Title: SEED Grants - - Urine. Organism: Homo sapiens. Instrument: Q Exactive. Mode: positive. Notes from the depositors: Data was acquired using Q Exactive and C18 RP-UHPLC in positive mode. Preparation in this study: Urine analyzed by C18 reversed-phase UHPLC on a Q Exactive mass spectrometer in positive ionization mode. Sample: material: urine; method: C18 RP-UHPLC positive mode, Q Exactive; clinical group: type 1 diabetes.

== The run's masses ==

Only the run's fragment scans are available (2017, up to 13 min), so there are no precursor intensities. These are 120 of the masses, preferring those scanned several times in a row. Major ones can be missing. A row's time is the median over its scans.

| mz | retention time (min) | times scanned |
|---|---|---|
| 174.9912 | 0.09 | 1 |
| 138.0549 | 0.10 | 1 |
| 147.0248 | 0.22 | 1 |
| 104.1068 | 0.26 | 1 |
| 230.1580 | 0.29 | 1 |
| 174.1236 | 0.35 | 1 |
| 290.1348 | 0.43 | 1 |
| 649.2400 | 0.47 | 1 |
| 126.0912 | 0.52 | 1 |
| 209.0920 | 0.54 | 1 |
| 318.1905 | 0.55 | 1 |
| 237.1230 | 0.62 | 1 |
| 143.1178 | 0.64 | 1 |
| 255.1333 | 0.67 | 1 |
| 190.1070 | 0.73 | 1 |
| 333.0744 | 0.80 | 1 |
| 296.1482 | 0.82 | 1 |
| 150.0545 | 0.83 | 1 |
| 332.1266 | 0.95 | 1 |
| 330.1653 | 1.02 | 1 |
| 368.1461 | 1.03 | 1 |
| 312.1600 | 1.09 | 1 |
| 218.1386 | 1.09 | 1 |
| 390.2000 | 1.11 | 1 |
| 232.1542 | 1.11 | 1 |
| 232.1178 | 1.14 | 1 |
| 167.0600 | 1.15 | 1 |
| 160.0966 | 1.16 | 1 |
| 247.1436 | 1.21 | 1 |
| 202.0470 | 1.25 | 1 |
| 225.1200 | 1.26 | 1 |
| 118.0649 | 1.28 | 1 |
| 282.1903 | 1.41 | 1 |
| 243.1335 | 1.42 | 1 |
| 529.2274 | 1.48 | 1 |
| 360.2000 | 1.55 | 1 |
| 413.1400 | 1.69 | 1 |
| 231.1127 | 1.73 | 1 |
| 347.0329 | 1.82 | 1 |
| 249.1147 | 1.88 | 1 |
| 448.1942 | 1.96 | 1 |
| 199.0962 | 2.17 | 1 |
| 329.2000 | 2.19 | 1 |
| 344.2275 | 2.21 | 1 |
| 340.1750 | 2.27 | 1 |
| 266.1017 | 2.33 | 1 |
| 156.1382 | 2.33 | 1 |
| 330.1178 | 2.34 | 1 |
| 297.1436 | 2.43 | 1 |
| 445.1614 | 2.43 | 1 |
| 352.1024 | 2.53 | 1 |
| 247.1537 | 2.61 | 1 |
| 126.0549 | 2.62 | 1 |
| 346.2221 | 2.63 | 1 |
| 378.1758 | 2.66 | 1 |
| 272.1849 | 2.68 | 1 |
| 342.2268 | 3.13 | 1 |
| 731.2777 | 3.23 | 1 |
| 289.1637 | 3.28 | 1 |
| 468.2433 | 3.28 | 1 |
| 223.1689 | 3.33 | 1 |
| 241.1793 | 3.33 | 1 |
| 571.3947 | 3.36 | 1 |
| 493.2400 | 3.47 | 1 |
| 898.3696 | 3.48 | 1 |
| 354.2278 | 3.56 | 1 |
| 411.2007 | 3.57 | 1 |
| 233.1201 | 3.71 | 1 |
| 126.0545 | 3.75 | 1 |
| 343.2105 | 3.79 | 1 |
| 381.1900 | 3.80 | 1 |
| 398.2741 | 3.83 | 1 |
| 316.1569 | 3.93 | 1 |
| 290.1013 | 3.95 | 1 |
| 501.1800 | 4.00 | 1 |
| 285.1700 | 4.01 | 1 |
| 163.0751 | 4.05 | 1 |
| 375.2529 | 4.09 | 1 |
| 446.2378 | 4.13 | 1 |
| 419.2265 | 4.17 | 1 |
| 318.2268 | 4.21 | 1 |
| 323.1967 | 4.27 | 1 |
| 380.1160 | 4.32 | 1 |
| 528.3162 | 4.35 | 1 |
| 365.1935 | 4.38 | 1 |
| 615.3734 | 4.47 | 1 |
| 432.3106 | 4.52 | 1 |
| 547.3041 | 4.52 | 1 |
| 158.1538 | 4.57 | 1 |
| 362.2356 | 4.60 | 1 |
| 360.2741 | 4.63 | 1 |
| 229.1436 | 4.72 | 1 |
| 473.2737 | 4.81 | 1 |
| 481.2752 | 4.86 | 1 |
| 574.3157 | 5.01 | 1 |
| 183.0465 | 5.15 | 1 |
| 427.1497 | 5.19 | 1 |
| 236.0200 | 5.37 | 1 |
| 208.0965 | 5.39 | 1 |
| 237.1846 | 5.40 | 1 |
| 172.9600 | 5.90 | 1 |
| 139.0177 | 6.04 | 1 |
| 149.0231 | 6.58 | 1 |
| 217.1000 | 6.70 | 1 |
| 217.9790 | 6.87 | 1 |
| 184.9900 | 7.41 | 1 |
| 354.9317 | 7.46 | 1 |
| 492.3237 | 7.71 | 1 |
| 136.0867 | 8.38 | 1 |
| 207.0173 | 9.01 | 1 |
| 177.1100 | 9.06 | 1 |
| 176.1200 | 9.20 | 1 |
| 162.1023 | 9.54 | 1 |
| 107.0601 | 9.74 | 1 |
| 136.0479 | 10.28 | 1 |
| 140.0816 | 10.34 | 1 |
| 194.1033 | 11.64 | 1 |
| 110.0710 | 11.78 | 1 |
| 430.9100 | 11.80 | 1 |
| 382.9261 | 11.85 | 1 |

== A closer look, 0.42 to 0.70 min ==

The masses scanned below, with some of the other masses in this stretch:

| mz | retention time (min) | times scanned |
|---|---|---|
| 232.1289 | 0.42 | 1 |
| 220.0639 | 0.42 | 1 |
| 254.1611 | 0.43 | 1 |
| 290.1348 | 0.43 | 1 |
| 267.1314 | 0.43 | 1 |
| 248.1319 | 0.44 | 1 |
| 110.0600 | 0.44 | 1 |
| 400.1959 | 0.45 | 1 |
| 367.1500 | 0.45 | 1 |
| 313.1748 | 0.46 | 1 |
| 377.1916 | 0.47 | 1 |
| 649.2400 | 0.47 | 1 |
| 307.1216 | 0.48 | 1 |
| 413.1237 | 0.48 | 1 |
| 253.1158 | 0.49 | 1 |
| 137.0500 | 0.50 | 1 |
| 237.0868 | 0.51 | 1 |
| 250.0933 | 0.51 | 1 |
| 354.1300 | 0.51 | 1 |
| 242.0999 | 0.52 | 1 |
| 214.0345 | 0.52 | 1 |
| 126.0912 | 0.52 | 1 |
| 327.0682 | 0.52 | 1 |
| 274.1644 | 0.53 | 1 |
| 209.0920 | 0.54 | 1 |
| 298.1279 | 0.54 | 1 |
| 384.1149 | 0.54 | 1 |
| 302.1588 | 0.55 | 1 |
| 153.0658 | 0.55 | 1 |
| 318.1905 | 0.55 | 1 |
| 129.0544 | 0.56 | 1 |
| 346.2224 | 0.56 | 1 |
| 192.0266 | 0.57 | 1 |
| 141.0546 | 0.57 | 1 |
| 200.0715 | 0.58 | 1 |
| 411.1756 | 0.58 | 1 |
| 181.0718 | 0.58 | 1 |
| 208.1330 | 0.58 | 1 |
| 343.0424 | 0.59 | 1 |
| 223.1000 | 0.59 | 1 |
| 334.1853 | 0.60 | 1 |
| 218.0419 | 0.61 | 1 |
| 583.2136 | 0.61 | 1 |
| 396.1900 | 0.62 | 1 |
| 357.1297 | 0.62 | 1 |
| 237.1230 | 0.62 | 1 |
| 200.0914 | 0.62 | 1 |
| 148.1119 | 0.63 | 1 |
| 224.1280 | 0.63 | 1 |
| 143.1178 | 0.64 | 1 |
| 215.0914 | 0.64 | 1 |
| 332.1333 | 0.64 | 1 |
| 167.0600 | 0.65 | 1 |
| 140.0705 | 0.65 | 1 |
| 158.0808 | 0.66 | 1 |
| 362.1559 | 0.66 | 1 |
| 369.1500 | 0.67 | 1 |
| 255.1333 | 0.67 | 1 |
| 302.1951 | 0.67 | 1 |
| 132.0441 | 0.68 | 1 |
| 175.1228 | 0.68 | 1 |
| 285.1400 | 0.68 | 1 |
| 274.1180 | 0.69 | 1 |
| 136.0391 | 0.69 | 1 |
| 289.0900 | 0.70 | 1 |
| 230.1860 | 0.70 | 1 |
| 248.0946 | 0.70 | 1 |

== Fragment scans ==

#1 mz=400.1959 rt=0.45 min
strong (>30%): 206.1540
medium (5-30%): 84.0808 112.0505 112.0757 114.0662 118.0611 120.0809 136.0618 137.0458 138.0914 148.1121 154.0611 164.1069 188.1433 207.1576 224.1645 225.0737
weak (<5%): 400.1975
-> Tentative composition C19H30NO8+. Confidence 0.57.
Ranked candidates for C19H29NO8 [M+H]+: Cc1cccc(N(CC(C)O)CC(C)OC2OC(C(=O)O)C(O)C(O)C2O)c1 (in silico), p=0.08; CCC(O)(c1cccc(OC2OC(C(=O)O)C(O)C(O)C2O)c1)C(C)CNC, p=0.04; not listed, p=0.88
Peak assignments: 400.1975 = precursor; 224.1645 = C13H22NO2+; 206.1540 = C13H20NO+; 188.1433 = C13H18N+; 164.1069 = C10H14NO+; 148.1121 = C10H14N+; 138.0914 = C8H12NO+; 120.0809 = C8H10N+; 112.0757 = C6H10NO+; 84.0808 = C5H10N+

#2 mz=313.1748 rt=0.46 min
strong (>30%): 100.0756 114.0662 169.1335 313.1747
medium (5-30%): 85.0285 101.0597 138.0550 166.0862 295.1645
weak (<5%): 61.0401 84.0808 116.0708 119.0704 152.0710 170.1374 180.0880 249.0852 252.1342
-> Neutral losses: H2O to 295.1645. Small ions: 169.1335 C9H17N2O+, 138.0550 C7H8NO2+, 101.0597 C5H9O2+, 100.0756 C5H10NO+, 85.0285 C4H5O2+.

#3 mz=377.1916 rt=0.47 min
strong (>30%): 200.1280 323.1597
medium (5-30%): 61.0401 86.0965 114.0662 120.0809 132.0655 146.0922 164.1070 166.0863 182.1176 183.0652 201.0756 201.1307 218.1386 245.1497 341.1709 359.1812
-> Likely formula C16H28N2O8 ([M+H]+, ion C16H29N2O8+). Confidence 0.77.
Peak assignments: 359.1812 = C16H27N2O7+ loss of H2O; 341.1709 = C16H25N2O6+ loss of 2 H2O; 323.1597 = C16H23N2O5+ loss of 3 H2O; 245.1497 = C11H21N2O4+; 218.1386 = C10H20NO4+; 201.0756 = C9H13O5+; 200.1280 = C10H18NO3+; 183.0652 = C9H11O4+; 182.1176 = C10H16NO2+; 166.0863 = C9H12NO2+; 164.1070 = C10H14NO+; 132.0655 = C5H10NO3+; 120.0809 = C8H10N+; 86.0965 = C5H12N+

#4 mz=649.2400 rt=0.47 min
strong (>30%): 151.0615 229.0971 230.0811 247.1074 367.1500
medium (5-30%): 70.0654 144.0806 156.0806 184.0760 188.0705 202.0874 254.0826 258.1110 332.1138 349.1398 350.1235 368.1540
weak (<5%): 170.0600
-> Small ions: 156.0806 C11H10N+, 144.0806 C10H10N+, 70.0654 C4H8N+.

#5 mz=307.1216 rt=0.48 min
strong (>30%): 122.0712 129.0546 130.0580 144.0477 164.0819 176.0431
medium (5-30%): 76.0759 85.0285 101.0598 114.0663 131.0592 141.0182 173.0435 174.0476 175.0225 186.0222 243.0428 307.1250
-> Ion formula C14H19N4O2S+; adduct and structure open. A better scan would help confirm this.

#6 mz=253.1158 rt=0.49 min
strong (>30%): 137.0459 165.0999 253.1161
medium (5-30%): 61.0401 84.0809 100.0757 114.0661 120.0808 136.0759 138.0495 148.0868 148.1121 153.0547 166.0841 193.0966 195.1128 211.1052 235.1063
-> Likely formula C10H18N2O4 ([M+Na]+, ion C10H18N2NaO4+). Confidence 0.78.
Ranked candidates for C10H18N2O4 [M+Na]+: N,N'-Diacetyl-lysine, CC(=O)NCCCCC(NC(C)=O)C(=O)O, p=0.49; not listed, p=0.51
Peak assignments: 253.1161 = precursor; 235.1063 = C10H16N2NaO3+ loss of H2O; 211.1052 = C8H16N2NaO3+ loss of C2H2O; 195.1128 = C10H15N2O2+; 193.0966 = C10H13N2O2+; 166.0841 = C7H13NNaO2+ loss of C3H5NO2; 165.0999 = C7H14N2NaO+ loss of C3H4O3; 153.0547 = C8H9O3+; 136.0759 = C8H10NO+; 120.0808 = C8H10N+; 100.0757 = C5H10NO+; 84.0809 = C5H10N+

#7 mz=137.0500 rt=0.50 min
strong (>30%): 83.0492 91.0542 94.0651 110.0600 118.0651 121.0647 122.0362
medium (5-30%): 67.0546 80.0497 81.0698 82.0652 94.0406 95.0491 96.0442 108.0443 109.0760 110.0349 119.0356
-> No annotation.

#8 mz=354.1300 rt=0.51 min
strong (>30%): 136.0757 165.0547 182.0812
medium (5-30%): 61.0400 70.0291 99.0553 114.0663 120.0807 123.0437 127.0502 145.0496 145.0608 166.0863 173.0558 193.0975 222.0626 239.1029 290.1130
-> Tentatively Asp-Gly-Tyr, NC(CC(=O)O)C(=O)NCC(=O)NC(Cc1ccc(O)cc1)C(=O)O or a related isomer (C15H19N3O7, [M+H]+). Confidence 0.59.
Peak assignments: 290.1130 = C14H16N3O4+ loss of CH2O2 + H2O; 239.1029 = C11H15N2O4+; 222.0626 = C10H10N2O4+•; 193.0975 = C10H13N2O2+; 182.0812 = C9H12NO3+; 173.0558 = C6H9N2O4+; 166.0863 = C9H12NO2+; 165.0547 = C9H9O3+; 145.0608 = C5H9N2O3+; 145.0496 = C6H9O4+; 136.0757 = C8H10NO+; 127.0502 = C5H7N2O2+; 123.0437 = C7H7O2+; 120.0807 = C8H10N+; 114.0663 = C4H8N3O+; 99.0553 = C4H7N2O+; 70.0291 = C3H4NO+

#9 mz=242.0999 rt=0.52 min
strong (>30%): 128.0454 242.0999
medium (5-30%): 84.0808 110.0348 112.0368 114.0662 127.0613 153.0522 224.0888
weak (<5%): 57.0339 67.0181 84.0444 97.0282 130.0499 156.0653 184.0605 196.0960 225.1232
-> Likely formula C9H17NO5 ([M+Na]+, ion C9H17NNaO5+).

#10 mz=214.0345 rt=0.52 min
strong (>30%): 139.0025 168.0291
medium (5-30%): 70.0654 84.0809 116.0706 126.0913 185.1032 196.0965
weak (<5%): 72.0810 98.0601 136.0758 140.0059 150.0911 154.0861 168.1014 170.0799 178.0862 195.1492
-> Tentative composition C8H8NO6+. This spectrum alone may not be enough to confirm it. Confidence 0.78.
Ranked candidates for C8H7NO6 [M+H]+: 5-((carboxymethyl)-carbamoyl)furan-2-carboxylic acid, O=C(O)CNC(=O)c1ccc(C(=O)O)o1, p=0.51; not listed, p=0.49
Peak assignments: 168.0291 = C7H6NO4+ loss of CH2O2

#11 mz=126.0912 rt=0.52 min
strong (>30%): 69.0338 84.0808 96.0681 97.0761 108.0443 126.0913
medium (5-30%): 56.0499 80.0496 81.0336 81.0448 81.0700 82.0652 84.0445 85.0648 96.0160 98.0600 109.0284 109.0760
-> Ion formula C7H12NO+; adduct and structure open. Confidence 0.97.
Peak assignments: 126.0913 = precursor; 98.0600 = C5H8NO+ loss of C2H4; 85.0648 = C5H9O+ loss of C2H3N; 84.0808 = C5H10N+ loss of C2H2O; 84.0445 = C4H6NO+ loss of C3H6; 82.0652 = C5H8N+ loss of C2H4O; 81.0700 = C6H9+ loss of CH3NO; 81.0336 = C5H5O+ loss of C2H7N; 80.0496 = C5H6N+ loss of C2H6O; 69.0338 = C4H5O+ loss of C3H7N; 56.0499 = C3H6N+ loss of C4H6O

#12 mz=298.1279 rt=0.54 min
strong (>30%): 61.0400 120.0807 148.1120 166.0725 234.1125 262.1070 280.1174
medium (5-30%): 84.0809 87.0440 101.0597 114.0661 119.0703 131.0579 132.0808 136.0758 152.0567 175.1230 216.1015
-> Tentative composition C14H20NO6+. Confidence 0.81.
Peak assignments: 280.1174 = C14H18NO5+ loss of H2O; 262.1070 = C14H16NO4+ loss of 2 H2O; 234.1125 = C13H16NO3+ loss of CH2O2 + H2O; 216.1015 = C13H14NO2+; 148.1120 = C10H14N+; 136.0758 = C8H10NO+; 132.0808 = C9H10N+; 120.0807 = C8H10N+; 119.0703 = C5H11O3+; 101.0597 = C5H9O2+; 87.0440 = C4H7O2+; 84.0809 = C5H10N+

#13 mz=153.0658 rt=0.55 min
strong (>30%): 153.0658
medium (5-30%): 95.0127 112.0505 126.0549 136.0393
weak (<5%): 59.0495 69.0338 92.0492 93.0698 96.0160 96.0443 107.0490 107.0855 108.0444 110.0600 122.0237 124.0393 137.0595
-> [M+H]+ of C7H8N2O2; best candidate, uncertain: N1-Methyl-2-pyridone-5-carboxamide, Cn1cc(C(N)=O)ccc1=O. Confidence 0.58.
Ranked candidates for C7H8N2O2 [M+H]+: N1-Methyl-2-pyridone-5-carboxamide, Cn1cc(C(N)=O)ccc1=O, p=0.58; not listed, p=0.42
Peak assignments: 153.0658 = precursor; 136.0393 = C7H6NO2+ loss of NH3; 126.0549 = C6H8NO2+ loss of HCN; 124.0393 = C6H6NO2+ loss of CH3N; 122.0237 = C6H4NO2+ loss of CH5N; 110.0600 = C6H8NO+ loss of HNCO; 108.0444 = C6H6NO+ loss of CH3NO; 96.0443 = C5H6NO+ loss of C2H3NO; 95.0127 = C5H3O2+ loss of C2H6N2; 92.0492 = C6H6N+ loss of CH3NO2; 69.0338 = C4H5O+ loss of C3H4N2O; 59.0495 = C3H7O+ loss of C4H2N2O

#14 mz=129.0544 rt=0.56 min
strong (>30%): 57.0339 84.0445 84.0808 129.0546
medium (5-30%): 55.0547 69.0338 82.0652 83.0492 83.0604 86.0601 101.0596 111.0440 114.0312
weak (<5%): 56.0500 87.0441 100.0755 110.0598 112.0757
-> Neutral losses: H2O to 111.0440, CO to 101.0596, CH2O2 to 83.0492, C2H2O3 to 55.0547. Small ions: 111.0440 C6H7O2+, 101.0596 C5H9O2+, 84.0445 C4H6NO+, 83.0604 C4H7N2+, 83.0492 C5H7O+, 69.0338 C4H5O+, 57.0339 C3H5O+, 55.0547 C4H7+.

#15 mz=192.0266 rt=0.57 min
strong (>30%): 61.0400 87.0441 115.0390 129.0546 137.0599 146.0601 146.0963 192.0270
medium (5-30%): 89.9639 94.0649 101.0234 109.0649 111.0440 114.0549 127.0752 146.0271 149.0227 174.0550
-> Ion formula C7H7NNaO4+; adduct and structure open. Another ion of the same compound would help confirm this. Much of the strong signal is not assigned to this ion.

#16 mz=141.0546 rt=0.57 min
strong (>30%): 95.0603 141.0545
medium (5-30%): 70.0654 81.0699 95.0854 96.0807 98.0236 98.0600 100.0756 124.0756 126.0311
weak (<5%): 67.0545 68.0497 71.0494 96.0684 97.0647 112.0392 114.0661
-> Small ions: 112.0392 C5H6NO2+, 98.0236 C4H4NO2+, 97.0647 C6H9O+, 95.0603 C5H7N2+, 81.0699 C6H9+, 71.0494 C4H7O+, 68.0497 C4H6N+, 67.0545 C5H7+.

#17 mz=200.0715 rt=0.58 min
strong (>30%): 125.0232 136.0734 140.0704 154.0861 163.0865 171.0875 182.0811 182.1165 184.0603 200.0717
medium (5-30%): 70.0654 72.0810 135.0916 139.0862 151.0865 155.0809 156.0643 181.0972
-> Tentative composition C7H15NNaO2S+. Another ion of the same compound would help confirm this. Much of the strong signal is not assigned to this ion.

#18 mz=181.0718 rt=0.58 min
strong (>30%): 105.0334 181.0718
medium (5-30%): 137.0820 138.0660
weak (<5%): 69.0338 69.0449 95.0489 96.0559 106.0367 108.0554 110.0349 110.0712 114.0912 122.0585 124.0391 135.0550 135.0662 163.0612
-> Ion formula C7H9N4O2+; adduct and structure open.

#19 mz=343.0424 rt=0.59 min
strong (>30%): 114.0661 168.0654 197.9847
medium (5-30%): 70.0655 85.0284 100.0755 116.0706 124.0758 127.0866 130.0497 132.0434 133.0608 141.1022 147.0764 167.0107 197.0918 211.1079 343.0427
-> Neutral losses: C6H8O6 to 167.0107. Small ions: 147.0764 C5H11N2O3+, 141.1022 C7H13N2O+, 130.0497 C5H8NO3+, 127.0866 C6H11N2O+, 124.0758 C7H10NO+, 116.0706 C5H10NO2+, 114.0661 C4H8N3O+, 85.0284 C4H5O2+, 70.0655 C4H8N+.

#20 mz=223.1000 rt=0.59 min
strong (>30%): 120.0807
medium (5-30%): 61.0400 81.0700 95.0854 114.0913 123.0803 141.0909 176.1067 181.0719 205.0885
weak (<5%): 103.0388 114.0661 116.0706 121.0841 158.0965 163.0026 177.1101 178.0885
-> Small ions: 120.0807 C8H10N+, 95.0854 C7H11+, 81.0700 C6H9+.

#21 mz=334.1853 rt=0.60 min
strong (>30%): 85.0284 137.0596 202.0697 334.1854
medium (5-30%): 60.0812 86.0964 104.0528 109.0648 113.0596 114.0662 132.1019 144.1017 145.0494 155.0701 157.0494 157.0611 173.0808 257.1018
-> Ion formula C15H28NO7+; adduct and structure open. Confidence 0.99.
Peak assignments: 334.1854 = precursor; 257.1018 = C12H17O6+; 173.0808 = C8H13O4+; 157.0494 = C7H9O4+; 155.0701 = C8H11O3+; 145.0494 = C6H9O4+; 144.1017 = C7H14NO2+; 137.0596 = C8H9O2+; 132.1019 = C6H14NO2+; 113.0596 = C6H9O2+; 109.0648 = C7H9O+; 86.0964 = C5H12N+; 85.0284 = C4H5O2+; 60.0812 = C3H10N+

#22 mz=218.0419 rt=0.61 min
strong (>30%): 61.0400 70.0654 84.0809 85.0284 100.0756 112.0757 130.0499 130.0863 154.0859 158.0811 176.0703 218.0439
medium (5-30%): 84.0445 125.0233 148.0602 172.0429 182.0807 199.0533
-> Small ions: 130.0499 C5H8NO3+, 125.0233 C6H5O3+, 85.0284 C4H5O2+, 84.0445 C4H6NO+.

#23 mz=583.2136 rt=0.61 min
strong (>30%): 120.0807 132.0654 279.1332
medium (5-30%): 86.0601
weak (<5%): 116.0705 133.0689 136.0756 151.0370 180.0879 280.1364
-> Small ions: 132.0654 C5H10NO3+, 120.0807 C8H10N+, 86.0601 C4H8NO+.

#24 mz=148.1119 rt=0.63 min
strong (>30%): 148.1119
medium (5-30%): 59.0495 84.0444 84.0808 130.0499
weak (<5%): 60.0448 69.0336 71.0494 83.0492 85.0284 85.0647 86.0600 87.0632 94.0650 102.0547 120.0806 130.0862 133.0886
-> Ion formula C10H14N+; adduct and structure open. May be an in-source fragment.

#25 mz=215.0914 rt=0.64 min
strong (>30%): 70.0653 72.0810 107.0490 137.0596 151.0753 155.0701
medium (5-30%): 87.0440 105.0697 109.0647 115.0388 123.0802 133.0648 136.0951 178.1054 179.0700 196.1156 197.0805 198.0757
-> Neutral losses: H2O to 197.0805, 2 H2O to 179.0700, C2H4O2 to 155.0701, CH2O2 + H2O to 151.0753. Small ions: 155.0701 C8H11O3+, 115.0388 C5H7O3+, 109.0647 C7H9O+, 107.0490 C7H7O+, 105.0697 C8H9+, 87.0440 C4H7O2+, 72.0810 C4H10N+, 70.0653 C4H8N+.

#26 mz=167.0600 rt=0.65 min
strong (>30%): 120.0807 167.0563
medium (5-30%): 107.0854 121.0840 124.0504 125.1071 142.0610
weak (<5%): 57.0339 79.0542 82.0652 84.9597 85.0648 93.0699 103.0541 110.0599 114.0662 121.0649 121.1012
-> Small ions: 85.0648 C5H9O+.

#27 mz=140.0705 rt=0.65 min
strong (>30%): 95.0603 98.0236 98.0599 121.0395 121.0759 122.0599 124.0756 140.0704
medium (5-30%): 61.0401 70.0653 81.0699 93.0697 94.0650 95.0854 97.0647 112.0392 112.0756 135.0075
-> Likely formula C7H9NO2 ([M+H]+, ion C7H10NO2+).

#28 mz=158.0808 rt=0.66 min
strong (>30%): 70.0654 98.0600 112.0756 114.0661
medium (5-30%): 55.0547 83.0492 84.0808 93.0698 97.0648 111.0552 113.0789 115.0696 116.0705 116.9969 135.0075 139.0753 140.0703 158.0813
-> Likely formula C7H11NO3 ([M+H]+, ion C7H12NO3+). Confidence 0.85.
Peak assignments: 158.0813 = precursor; 140.0703 = C7H10NO2+ loss of H2O; 112.0756 = C6H10NO+ loss of CH2O2; 98.0600 = C5H8NO+ loss of C2H4O2; 97.0648 = C6H9O+ loss of CH3NO2; 84.0808 = C5H10N+ loss of C2H2O3; 83.0492 = C5H7O+ loss of C2H5NO2; 70.0654 = C4H8N+ loss of C3H4O3; 55.0547 = C4H7+

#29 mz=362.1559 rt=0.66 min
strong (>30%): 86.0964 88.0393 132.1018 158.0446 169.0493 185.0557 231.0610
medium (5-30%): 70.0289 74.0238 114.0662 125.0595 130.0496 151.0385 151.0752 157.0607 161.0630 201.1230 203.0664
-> Likely formula C14H23N3O8 ([M+H]+, ion C14H24N3O8+). Confidence 1.00. Likely class: Polypeptides.
Ranked candidates for C14H23N3O8 [M+H]+: Asp-Asp-Ile, CCC(C)C(NC(=O)C(CC(=O)O)NC(=O)C(N)CC(=O)O)C(=O)O, p=0.13; Asp-Asp-Leu, CC(C)CC(NC(=O)C(CC(=O)O)NC(=O)C(N)CC(=O)O)C(=O)O, p=0.11; not listed, p=0.76
Peak assignments: 231.0610 = C8H11N2O6+; 203.0664 = C7H11N2O5+; 201.1230 = C9H17N2O3+; 185.0557 = C7H9N2O4+; 169.0493 = C8H9O4+; 158.0446 = C6H8NO4+; 157.0607 = C6H9N2O3+; 151.0752 = C9H11O2+; 151.0385 = C8H7O3+; 132.1018 = C6H14NO2+; 130.0496 = C5H8NO3+; 125.0595 = C7H9O2+; 114.0662 = C4H8N3O+; 88.0393 = C3H6NO2+; 86.0964 = C5H12N+; 74.0238 = C2H4NO2+; 70.0289 = C3H4NO+

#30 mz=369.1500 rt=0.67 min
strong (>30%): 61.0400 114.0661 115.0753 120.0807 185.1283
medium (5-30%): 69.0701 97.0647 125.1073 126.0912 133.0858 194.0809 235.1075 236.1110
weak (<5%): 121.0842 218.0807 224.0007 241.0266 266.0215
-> Small ions: 133.0858 C6H13O3+, 126.0912 C7H12NO+, 125.1073 C7H13N2+, 120.0807 C8H10N+, 115.0753 C6H11O2+, 114.0661 C4H8N3O+, 97.0647 C6H9O+, 69.0701 C5H9+.

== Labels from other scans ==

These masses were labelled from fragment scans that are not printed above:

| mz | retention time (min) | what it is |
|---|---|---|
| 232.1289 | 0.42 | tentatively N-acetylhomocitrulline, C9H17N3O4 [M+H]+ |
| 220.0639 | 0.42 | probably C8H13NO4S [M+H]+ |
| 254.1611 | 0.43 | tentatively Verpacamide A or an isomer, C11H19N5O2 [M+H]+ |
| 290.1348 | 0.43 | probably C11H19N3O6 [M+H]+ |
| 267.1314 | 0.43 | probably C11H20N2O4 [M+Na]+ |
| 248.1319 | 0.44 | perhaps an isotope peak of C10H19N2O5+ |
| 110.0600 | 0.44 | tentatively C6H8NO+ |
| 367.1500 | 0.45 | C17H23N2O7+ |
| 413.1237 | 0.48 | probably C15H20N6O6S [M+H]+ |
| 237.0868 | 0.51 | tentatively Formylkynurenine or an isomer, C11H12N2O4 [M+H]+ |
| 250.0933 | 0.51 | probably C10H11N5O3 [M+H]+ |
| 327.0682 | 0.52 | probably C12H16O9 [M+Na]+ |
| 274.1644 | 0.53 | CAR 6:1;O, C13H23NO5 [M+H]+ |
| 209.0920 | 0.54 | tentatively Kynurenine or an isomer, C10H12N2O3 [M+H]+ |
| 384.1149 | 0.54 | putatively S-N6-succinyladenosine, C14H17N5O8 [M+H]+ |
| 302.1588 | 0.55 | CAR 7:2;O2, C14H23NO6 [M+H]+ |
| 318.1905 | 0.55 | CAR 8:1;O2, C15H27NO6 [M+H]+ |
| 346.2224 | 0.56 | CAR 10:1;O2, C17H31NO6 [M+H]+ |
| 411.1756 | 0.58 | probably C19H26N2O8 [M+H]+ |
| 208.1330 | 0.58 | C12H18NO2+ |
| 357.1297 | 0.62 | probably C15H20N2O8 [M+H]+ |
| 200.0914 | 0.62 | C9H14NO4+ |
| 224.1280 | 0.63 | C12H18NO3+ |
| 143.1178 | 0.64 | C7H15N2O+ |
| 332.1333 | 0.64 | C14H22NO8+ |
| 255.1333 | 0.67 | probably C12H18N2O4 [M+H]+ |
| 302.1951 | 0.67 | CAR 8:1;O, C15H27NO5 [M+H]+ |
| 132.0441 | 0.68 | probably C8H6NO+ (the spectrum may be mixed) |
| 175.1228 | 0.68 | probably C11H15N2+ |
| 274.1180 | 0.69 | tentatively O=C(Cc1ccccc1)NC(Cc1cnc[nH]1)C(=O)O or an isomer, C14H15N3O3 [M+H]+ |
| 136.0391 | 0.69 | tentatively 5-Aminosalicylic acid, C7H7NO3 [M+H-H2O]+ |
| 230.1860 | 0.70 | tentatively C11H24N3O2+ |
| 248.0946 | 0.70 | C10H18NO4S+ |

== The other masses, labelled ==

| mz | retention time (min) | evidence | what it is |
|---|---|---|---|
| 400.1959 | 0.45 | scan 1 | tentatively C19H30NO8+ |
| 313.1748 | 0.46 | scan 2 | not assigned |
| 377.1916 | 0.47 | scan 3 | probably C16H28N2O8 [M+H]+ |
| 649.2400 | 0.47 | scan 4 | not assigned |
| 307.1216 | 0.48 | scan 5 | probably C14H19N4O2S+ |
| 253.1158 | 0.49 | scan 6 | probably C10H18N2O4 [M+Na]+ |
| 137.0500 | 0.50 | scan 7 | not assigned |
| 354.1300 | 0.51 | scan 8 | tentatively Asp-Gly-Tyr or an isomer, C15H19N3O7 [M+H]+ |
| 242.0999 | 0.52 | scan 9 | probably C9H17NO5 [M+Na]+ |
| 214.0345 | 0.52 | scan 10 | tentatively C8H8NO6+ |
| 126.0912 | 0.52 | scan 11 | C7H12NO+ |
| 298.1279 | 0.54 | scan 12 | tentatively C14H20NO6+ |
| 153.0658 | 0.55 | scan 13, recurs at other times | tentatively N1-Methyl-2-pyridone-5-carboxamide, C7H8N2O2 [M+H]+ (perhaps background, or a peak's tail) |
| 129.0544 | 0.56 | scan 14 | not assigned |
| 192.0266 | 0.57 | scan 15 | probably C7H7NNaO4+ (the spectrum may be mixed) |
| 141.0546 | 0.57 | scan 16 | not assigned |
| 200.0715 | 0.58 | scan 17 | tentatively C7H15NNaO2S+ (the spectrum may be mixed) |
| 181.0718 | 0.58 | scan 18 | probably C7H9N4O2+ |
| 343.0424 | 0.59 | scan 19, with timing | probably [M+K]+ of the molecule that gives 327.0682 (C12H16O9) |
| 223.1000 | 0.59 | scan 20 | not assigned |
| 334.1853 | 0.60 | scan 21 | C15H28NO7+ |
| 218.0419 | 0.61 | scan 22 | not assigned |
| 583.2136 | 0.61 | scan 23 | not assigned |
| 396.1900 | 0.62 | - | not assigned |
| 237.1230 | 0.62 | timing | probably [M+H-H2O]+ of the molecule that gives 255.1333 (C12H18N2O4) |
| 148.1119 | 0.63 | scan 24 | probably C10H14N+ |
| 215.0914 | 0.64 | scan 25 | not assigned |
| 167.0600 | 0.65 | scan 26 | not assigned |
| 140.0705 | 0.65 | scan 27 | probably C7H9NO2 [M+H]+ |
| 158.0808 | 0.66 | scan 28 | probably C7H11NO3 [M+H]+ |
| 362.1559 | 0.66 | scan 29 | probably C14H23N3O8 [M+H]+ |
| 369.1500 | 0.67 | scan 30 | not assigned |
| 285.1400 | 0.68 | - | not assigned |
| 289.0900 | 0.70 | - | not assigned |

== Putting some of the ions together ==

- At 0.52 min, 2 masses probably come from one molecule, C12H16O9: 327.0682 [M+Na]+ and 343.0424 [M+K]+.
- At 0.67 min, 2 masses probably come from one molecule, C12H18N2O4: 255.1333 [M+H]+ and 237.1230 [M+H-H2O]+.